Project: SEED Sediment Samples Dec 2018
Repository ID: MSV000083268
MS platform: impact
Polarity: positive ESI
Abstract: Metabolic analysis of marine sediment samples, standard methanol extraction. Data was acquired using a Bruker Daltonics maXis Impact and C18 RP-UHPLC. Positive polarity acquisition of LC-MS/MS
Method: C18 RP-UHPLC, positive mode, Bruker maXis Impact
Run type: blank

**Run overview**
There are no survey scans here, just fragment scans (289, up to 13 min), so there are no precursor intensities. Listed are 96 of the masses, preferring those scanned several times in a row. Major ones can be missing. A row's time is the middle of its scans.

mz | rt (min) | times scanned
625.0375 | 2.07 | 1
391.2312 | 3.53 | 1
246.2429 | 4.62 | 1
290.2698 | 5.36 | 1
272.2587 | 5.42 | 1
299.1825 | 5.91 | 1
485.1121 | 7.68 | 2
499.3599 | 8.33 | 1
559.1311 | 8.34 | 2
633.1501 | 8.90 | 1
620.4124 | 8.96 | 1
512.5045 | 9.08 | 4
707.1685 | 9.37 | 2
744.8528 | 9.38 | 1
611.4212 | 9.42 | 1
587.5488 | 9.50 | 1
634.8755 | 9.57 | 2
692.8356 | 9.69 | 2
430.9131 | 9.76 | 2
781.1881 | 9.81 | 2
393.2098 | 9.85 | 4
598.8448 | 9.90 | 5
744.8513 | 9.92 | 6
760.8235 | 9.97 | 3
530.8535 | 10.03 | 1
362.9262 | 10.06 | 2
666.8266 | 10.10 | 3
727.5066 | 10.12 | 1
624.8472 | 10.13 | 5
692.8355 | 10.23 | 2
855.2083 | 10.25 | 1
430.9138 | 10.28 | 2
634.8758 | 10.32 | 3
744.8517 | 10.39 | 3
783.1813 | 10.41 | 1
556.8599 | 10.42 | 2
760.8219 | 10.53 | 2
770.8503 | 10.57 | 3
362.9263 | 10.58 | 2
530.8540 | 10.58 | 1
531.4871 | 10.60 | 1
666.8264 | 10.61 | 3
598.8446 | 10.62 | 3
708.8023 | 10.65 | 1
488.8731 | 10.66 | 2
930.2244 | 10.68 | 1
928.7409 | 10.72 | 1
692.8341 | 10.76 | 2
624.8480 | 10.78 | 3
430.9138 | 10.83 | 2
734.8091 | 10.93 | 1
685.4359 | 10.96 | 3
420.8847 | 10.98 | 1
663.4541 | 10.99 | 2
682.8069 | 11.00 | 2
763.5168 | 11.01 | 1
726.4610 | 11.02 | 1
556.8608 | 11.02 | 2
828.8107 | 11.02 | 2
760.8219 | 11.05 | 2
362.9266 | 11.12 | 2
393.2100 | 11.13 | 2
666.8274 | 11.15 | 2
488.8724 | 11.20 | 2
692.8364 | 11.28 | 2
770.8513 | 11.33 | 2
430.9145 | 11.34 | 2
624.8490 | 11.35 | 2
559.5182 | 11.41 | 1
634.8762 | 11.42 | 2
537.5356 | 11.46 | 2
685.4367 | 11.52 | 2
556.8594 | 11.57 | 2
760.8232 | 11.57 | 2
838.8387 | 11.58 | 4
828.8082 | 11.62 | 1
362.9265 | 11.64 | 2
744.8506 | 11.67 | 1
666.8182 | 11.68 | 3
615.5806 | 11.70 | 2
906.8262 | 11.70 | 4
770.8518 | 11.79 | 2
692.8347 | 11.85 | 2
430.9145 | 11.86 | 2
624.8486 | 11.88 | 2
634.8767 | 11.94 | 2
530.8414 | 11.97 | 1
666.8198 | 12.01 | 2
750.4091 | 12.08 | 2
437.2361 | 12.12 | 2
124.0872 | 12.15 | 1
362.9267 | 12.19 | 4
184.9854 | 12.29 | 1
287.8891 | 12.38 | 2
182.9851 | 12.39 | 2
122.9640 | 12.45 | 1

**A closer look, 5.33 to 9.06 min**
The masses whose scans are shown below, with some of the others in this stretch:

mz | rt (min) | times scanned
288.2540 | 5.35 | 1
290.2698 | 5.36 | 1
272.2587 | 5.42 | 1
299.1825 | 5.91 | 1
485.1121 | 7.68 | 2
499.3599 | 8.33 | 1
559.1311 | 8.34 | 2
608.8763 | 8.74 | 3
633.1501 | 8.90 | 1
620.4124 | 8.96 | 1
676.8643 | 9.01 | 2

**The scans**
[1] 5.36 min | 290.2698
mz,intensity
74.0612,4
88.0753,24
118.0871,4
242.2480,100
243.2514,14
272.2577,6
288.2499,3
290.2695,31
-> Ion formula probably C16H36NO3+.
Ranked candidates for C16H36NO3 [M]+: dodecyl-hydroxy-bis(2-hydroxyethyl)azanium, CCCCCCCCCCCC[N+](O)(CCO)CCO, p=43%; something else, p=57%
Peaks: 290.2695 C16H36NO3+ (precursor); 272.2577 C16H34NO2+; 242.2480 C15H32NO+; 118.0871 C5H12NO2+; 88.0753 C4H10NO+

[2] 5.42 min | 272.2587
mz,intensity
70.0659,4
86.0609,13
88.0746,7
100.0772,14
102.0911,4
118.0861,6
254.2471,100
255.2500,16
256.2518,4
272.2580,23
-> Ion formula probably C16H34NO2+. This scan alone may not settle the call.
Peaks: 272.2580 C16H34NO2+ (precursor); 254.2471 C16H32NO+; 118.0861 C5H12NO2+; 102.0911 C5H12NO+; 88.0746 C4H10NO+; 86.0609 C4H8NO+; 70.0659 C4H8N+

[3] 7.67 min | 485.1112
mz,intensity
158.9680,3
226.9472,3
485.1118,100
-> Composition C23H21F3N2NaO3S+; not identified further. This ion alone may not settle the call.

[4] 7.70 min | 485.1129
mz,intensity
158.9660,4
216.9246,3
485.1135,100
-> Ion formula probably C23H21F3N2NaO3S+. This ion alone may not settle the call.

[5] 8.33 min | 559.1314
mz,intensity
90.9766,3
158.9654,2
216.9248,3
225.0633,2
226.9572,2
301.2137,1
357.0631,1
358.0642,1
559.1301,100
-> Reads as siloxane background ion. This scan alone may not settle the call.

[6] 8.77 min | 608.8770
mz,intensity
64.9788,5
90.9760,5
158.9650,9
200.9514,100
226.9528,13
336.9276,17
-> Reads as inorganic or metal-containing ion.

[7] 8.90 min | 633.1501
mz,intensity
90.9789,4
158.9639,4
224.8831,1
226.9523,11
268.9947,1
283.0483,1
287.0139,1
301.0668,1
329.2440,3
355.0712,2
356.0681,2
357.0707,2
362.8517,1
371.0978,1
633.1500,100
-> Ion formula probably C33H31Cl2N4O3S+. This scan alone may not settle the call.
Ranked candidates for C33H30Cl2N4O3S [M+H]+: Cc1cc(C)c(C2C(C#N)=C(N)N(c3ccc(Cl)c([N+](=O)[O-])c3)C3=C2C(=O)CC(C)(C)C3)cc1CSc1ccc(Cl)cc1, p=8%; Cc1cc(CSc2ccc(Cl)cc2)c(C)c(C2C(C#N)=C(N)N(c3cc([N+](=O)[O-])ccc3Cl)C3=C2C(=O)CC(C)(C)C3)c1, p=4%; Cc1cc(C)c(C2C(C#N)=C(N)N(c3cc([N+](=O)[O-])ccc3Cl)C3=C2C(=O)CC(C)(C)C3)cc1CSc1ccc(Cl)cc1, p=4%; Cc1cc(C)c(C2C(C#N)=C(N)N(c3ccc(Cl)cc3[N+](=O)[O-])C3=C2C(=O)CC(C)(C)C3)cc1CSc1ccc(Cl)cc1, p=3%; Cc1cc(CSc2ccc(Cl)cc2)c(C)c(C2C(C#N)=C(N)N(c3ccc(Cl)c([N+](=O)[O-])c3)C3=C2C(=O)CC(C)(C)C3)c1, p=3%; something else, p=78%
Peaks: 633.1500 C33H31Cl2N4O3S+ (precursor); 371.0978 C20H20ClN2OS+; 356.0681 C16H18Cl2N2O3+•; 355.0712 C15H17Cl2N4O2+; 268.9947 C13H11Cl2S+

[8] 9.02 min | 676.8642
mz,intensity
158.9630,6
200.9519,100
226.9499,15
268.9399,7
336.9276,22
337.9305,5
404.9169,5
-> Reads as inorganic or metal-containing ion.

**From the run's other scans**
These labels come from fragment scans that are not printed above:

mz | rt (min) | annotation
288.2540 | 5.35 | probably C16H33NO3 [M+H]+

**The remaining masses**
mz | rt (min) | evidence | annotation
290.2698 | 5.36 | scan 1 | tentatively C16H36NO3+
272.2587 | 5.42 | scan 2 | tentatively C16H34NO2+
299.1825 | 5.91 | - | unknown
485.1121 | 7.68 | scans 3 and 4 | probably C23H21F3N2NaO3S+
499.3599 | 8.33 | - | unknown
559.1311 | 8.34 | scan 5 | probably a siloxane background ion
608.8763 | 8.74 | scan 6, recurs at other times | probably an inorganic or metal-containing ion (perhaps background, or a peak's tail)
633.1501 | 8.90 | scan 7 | tentatively C33H31Cl2N4O3S+
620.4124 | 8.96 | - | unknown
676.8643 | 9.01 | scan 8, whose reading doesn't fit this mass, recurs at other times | unknown (perhaps background, or a peak's tail)